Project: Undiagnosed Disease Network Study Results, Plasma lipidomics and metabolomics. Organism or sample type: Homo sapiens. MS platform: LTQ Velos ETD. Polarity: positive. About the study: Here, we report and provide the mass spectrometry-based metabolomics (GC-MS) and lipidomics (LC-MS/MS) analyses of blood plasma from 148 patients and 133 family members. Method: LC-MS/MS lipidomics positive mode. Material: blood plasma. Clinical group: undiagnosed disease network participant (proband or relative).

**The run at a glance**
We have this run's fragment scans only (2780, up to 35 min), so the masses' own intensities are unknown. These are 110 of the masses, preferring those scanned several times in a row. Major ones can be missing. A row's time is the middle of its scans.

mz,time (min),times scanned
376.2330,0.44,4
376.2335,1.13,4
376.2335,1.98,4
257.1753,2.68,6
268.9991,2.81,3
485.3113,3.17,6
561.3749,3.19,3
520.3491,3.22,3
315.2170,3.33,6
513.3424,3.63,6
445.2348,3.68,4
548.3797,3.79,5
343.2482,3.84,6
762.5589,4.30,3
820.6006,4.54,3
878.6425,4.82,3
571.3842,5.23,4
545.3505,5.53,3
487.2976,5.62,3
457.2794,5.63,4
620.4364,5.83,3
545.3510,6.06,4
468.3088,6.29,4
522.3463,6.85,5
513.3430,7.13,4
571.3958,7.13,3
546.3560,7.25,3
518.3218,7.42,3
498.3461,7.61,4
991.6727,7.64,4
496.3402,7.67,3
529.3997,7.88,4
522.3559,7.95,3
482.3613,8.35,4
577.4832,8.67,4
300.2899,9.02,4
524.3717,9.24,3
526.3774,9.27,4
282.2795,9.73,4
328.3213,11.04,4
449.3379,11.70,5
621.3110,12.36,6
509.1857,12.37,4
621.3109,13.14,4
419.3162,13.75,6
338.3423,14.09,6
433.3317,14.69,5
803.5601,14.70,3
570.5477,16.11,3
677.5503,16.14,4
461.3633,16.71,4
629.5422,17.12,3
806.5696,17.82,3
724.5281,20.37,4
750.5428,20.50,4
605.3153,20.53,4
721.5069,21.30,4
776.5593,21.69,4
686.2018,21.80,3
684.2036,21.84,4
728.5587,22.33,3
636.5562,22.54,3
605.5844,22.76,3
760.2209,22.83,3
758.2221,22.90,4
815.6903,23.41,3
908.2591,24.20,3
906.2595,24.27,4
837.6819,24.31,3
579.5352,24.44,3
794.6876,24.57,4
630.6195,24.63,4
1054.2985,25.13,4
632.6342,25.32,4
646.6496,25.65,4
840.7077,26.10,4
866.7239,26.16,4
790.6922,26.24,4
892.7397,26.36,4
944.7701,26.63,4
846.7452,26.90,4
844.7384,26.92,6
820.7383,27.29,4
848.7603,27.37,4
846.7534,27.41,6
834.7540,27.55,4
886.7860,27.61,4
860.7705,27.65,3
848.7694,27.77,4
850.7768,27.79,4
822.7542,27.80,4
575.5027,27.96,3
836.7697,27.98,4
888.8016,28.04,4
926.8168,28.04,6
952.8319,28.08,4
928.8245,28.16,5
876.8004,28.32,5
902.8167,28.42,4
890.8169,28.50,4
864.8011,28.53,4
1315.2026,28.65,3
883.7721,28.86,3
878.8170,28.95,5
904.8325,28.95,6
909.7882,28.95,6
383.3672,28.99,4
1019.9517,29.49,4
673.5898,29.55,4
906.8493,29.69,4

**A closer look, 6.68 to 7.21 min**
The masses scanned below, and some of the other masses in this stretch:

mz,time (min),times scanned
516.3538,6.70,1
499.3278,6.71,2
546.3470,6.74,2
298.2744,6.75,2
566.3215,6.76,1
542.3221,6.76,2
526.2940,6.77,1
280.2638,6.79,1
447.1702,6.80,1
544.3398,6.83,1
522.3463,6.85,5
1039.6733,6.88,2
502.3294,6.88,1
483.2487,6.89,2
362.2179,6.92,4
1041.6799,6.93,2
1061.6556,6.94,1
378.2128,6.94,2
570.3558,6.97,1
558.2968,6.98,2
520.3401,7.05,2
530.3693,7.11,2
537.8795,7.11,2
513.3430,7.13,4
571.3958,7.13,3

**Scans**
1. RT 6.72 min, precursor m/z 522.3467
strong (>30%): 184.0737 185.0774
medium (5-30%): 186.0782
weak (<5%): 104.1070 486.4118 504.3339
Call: Likely the lipid LPC 18:2 (C26H50NO7P, [M+H]+). The selected precursor is its M+2 isotope peak. Confidence 0.73.

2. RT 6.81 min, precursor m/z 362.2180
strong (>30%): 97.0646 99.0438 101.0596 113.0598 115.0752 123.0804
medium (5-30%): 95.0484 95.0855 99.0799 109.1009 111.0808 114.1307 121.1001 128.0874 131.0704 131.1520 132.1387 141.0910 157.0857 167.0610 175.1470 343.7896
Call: Ion C17H32NO7+, likely [M+NH4]+ of C17H28O7; structure open. Confidence 0.79.
Annotated peaks:
95.0484 C6H7O+
95.0855 C7H11+
97.0646 C6H9O+
99.0438 C5H7O2+
99.0799 C6H11O+
101.0596 C5H9O2+
109.1009 C8H13+
111.0808 C7H11O+
113.0598 C6H9O2+
115.0752 C6H11O2+
123.0804 C8H11O+
131.0704 C6H11O3+
141.0910 C8H13O2+
157.0857 C8H13O3+

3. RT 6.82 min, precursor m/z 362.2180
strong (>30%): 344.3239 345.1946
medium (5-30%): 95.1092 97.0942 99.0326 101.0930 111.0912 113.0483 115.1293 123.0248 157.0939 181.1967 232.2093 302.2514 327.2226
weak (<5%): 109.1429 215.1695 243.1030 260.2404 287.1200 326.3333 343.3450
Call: Ion formula C17H32NO7+; adduct and structure open. A better scan would help confirm this.

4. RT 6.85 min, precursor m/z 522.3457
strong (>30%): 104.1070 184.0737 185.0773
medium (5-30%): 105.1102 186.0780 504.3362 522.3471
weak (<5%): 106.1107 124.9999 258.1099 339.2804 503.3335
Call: A weak lead: LPC 18:2, C26H50NO7P, [M+H]+. The selected precursor is its M+2 isotope peak. Confidence 0.51.

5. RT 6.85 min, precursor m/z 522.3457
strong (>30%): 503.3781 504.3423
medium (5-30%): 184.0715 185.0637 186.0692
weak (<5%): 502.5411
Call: Tentative composition C26H51NO7P+. The selected precursor is its M+2 isotope peak.

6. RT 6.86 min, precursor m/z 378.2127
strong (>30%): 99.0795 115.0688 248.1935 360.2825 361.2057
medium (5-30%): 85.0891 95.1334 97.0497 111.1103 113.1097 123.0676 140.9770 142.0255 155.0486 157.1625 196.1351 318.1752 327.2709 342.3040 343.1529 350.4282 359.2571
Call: Tentative composition C17H32NO8+. A better scan would help confirm this.

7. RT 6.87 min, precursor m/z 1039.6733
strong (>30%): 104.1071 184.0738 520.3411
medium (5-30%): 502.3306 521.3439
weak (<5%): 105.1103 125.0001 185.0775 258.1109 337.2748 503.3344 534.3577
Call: Tentative composition C52H101N2O14P2+. Confidence 0.84. Class: Glycerophospholipids.
Annotated peaks:
104.1071 C5H14NO+
184.0738 C5H15NO4P+

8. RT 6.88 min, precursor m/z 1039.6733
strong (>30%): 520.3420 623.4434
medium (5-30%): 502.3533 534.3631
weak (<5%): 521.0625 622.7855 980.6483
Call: Tentative composition C52H101N2O14P2+. A better scan would help confirm this. Much of the strong signal is not assigned to this ion.

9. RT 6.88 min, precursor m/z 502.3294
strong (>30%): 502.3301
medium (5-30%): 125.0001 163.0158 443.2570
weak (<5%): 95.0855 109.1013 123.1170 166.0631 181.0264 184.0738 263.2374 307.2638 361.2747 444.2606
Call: Likely the lipid LPC O-18:4 (C26H48NO6P, [M+H]+). Confidence 0.87.
Annotated peaks:
95.0855 C7H11+
125.0001 C2H6O4P+
163.0158 C5H8O4P+
181.0264 C5H10O5P+
184.0738 C5H15NO4P+
263.2374 C18H31O+
443.2570 C23H40O6P+ loss of C3H9N
502.3301 C26H49NO6P+ precursor

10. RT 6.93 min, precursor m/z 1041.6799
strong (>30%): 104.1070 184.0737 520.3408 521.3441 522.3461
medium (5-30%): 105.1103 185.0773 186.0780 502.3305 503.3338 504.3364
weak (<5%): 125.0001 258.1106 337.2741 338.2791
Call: Tentative composition C52H101N2O14P2+. The selected precursor is its M+2 isotope peak. Confidence 0.80.

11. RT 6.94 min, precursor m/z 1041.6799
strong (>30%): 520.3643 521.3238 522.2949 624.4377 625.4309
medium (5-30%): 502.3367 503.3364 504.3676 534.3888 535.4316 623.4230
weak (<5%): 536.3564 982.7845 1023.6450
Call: Tentative composition C52H101N2O14P2+. The selected precursor is its M+2 isotope peak.

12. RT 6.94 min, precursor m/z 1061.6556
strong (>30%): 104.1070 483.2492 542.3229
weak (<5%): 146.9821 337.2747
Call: Ion formula C52H100N2NaO14P2+; adduct and structure open. Confidence 0.91. Class: Glycerophospholipids.
Annotated peaks:
104.1070 C5H14NO+
146.9821 C2H5NaO4P+

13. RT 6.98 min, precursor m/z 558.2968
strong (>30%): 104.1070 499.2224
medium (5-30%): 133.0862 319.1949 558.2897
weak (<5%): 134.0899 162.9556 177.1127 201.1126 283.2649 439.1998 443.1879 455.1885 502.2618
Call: A weak lead: LPC 18:2, C26H50NO7P, [M+K]+. This ion alone may not settle the call. Confidence 0.51.
Annotated peaks:
104.1070 C5H14NO+
499.2224 C23H41KO7P+ loss of C3H9N
558.2897 C26H50KNO7P+ precursor

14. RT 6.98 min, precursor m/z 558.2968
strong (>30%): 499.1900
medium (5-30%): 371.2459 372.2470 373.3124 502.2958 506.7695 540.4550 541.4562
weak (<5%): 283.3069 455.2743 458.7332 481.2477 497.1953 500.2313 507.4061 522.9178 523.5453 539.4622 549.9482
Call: Tentative composition C26H50KNO7P+. This ion alone may not settle the call. Much of the strong signal is not assigned to this ion.

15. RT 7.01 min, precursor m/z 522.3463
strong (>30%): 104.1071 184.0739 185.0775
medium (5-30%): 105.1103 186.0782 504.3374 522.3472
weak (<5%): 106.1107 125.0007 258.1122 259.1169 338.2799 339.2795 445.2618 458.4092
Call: A weak lead: LPC 18:2, C26H50NO7P, [M+H]+. The selected precursor is its M+2 isotope peak. Confidence 0.61.

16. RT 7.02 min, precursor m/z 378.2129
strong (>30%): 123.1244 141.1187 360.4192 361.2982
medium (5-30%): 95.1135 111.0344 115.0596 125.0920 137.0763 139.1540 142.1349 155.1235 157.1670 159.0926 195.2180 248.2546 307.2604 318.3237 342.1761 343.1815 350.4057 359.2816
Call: Tentative composition C17H32NO8+. A better scan would help confirm this.

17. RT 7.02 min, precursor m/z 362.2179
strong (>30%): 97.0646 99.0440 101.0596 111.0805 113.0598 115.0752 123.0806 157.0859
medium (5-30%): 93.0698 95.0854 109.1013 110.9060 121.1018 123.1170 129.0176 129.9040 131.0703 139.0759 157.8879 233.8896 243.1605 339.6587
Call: Ion C17H32NO7+, likely [M+NH4]+ of C17H28O7; structure open. Confidence 0.78.
Annotated peaks:
93.0698 C7H9+
95.0854 C7H11+
97.0646 C6H9O+
99.0440 C5H7O2+
101.0596 C5H9O2+
109.1013 C8H13+
111.0805 C7H11O+
113.0598 C6H9O2+
115.0752 C6H11O2+
121.1018 C9H13+
123.0806 C8H11O+
123.1170 C9H15+
129.0176 C5H5O4+
131.0703 C6H11O3+
139.0759 C8H11O2+
157.0859 C8H13O3+
243.1605 C13H23O4+

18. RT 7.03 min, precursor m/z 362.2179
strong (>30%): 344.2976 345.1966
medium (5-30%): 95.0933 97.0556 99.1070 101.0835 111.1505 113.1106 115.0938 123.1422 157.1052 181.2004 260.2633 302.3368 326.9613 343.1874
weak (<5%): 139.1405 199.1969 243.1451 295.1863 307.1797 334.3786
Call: Ion formula C17H32NO7+; adduct and structure open. A better scan would help confirm this.

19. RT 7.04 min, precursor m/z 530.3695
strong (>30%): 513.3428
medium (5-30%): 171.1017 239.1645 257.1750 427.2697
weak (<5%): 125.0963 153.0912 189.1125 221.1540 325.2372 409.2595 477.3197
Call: Ion C28H52NO8+, likely [M+NH4]+ of C28H48O8; structure open. Confidence 0.84.
Annotated peaks:
171.1017 C9H15O3+
189.1125 C9H17O4+
239.1645 C14H23O3+
257.1750 C14H25O4+
427.2697 C23H39O7+
513.3428 C28H49O8+ loss of NH3
Structure candidates for C28H48O8 [M+NH4]+, most likely first:
CC1(C)COC(=O)CCCCCCCC(=O)OCC(C)(C)COC(=O)CCCCCCCC(=O)OC1 (in silico) (14%)
something else (86%)

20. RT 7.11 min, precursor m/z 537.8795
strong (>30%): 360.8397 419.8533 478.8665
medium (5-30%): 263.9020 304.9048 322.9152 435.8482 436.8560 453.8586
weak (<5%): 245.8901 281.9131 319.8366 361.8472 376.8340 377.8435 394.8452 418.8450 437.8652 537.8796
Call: Reads as inorganic or metal-containing ion. Confidence 0.80.

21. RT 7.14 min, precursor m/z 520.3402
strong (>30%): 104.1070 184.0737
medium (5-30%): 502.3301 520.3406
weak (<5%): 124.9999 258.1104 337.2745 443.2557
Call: Comes out with scan 13, and together they fit one molecule, C26H50NO7P, as [M+K]+ there and [M+H]+ here. Fragments are those of a lysophosphatidylcholine. Mass fits LPC 18:2, C26H50NO7P, as [M+H]+.
Annotated peaks:
104.1070 C5H14NO+
184.0737 C5H15NO4P+
502.3301 C26H49NO6P+ loss of H2O
520.3406 C26H51NO7P+ precursor

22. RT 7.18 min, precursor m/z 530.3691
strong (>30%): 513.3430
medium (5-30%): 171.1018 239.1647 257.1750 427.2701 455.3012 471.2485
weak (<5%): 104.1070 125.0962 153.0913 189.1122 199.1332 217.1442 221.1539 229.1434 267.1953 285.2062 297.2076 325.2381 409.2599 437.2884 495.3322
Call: Ion C28H52NO8+, likely [M+NH4]+ of C28H48O8; structure open. Confidence 0.82.
Annotated peaks:
171.1018 C9H15O3+
239.1647 C14H23O3+
257.1750 C14H25O4+
285.2062 C16H29O4+
427.2701 C23H39O7+
455.3012 C25H43O7+ loss of C3H9NO
513.3430 C28H49O8+ loss of NH3
Structure candidates for C28H48O8 [M+NH4]+, most likely first:
CC1(C)COC(=O)CCCCCCCC(=O)OCC(C)(C)COC(=O)CCCCCCCC(=O)OC1 (in silico) (14%)
something else (86%)

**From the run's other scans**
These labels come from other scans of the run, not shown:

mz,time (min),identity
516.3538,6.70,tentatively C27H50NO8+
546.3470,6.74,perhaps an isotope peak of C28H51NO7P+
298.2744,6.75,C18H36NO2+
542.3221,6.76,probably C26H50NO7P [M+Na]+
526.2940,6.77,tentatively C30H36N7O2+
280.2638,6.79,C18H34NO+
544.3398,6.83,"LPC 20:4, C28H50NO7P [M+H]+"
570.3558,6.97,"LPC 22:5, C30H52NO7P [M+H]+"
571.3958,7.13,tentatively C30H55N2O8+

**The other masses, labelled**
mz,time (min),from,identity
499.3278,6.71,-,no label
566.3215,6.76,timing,probably [M+Na]+ of the molecule that gives 544.3398 (LPC 20:4)
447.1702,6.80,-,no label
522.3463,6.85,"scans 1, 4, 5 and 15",perhaps an isotope peak of C26H51NO7P+
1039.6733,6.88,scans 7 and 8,tentatively C52H101N2O14P2+
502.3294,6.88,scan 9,"likely LPC O-18:4, C26H48NO6P [M+H]+"
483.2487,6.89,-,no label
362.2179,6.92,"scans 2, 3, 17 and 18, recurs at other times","probably C17H28O7 [M+NH4]+ (perhaps background, or a peak's tail)"
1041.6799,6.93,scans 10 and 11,perhaps an isotope peak of C52H101N2O14P2+
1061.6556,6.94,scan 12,C52H100N2NaO14P2+
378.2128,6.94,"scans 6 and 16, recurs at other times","tentatively C17H32NO8+ (perhaps background, or a peak's tail)"
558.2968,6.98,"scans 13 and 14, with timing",probably [M+K]+ of the molecule that gives 520.3401 (LPC 18:2)
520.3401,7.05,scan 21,"LPC 18:2, C26H50NO7P [M+H]+"
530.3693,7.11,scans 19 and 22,probably C28H48O8 [M+NH4]+
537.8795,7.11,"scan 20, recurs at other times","probably an inorganic or metal-containing ion (perhaps background, or a peak's tail)"
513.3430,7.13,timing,probably [M+H]+ of the molecule that gives 530.3693 (C28H48O8)

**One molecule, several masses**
- At 6.83 min, 2 masses probably come from one molecule, LPC 20:4 (C28H50NO7P): 544.3398 [M+H]+ and 566.3215 [M+Na]+.
- At 7.05 min, 2 masses probably come from one molecule, LPC 18:2 (C26H50NO7P): 520.3401 [M+H]+ and 558.2968 [M+K]+.
- At 7.11 min, 2 masses probably come from one molecule, C28H48O8: 530.3693 [M+NH4]+ and 513.3430 [M+H]+.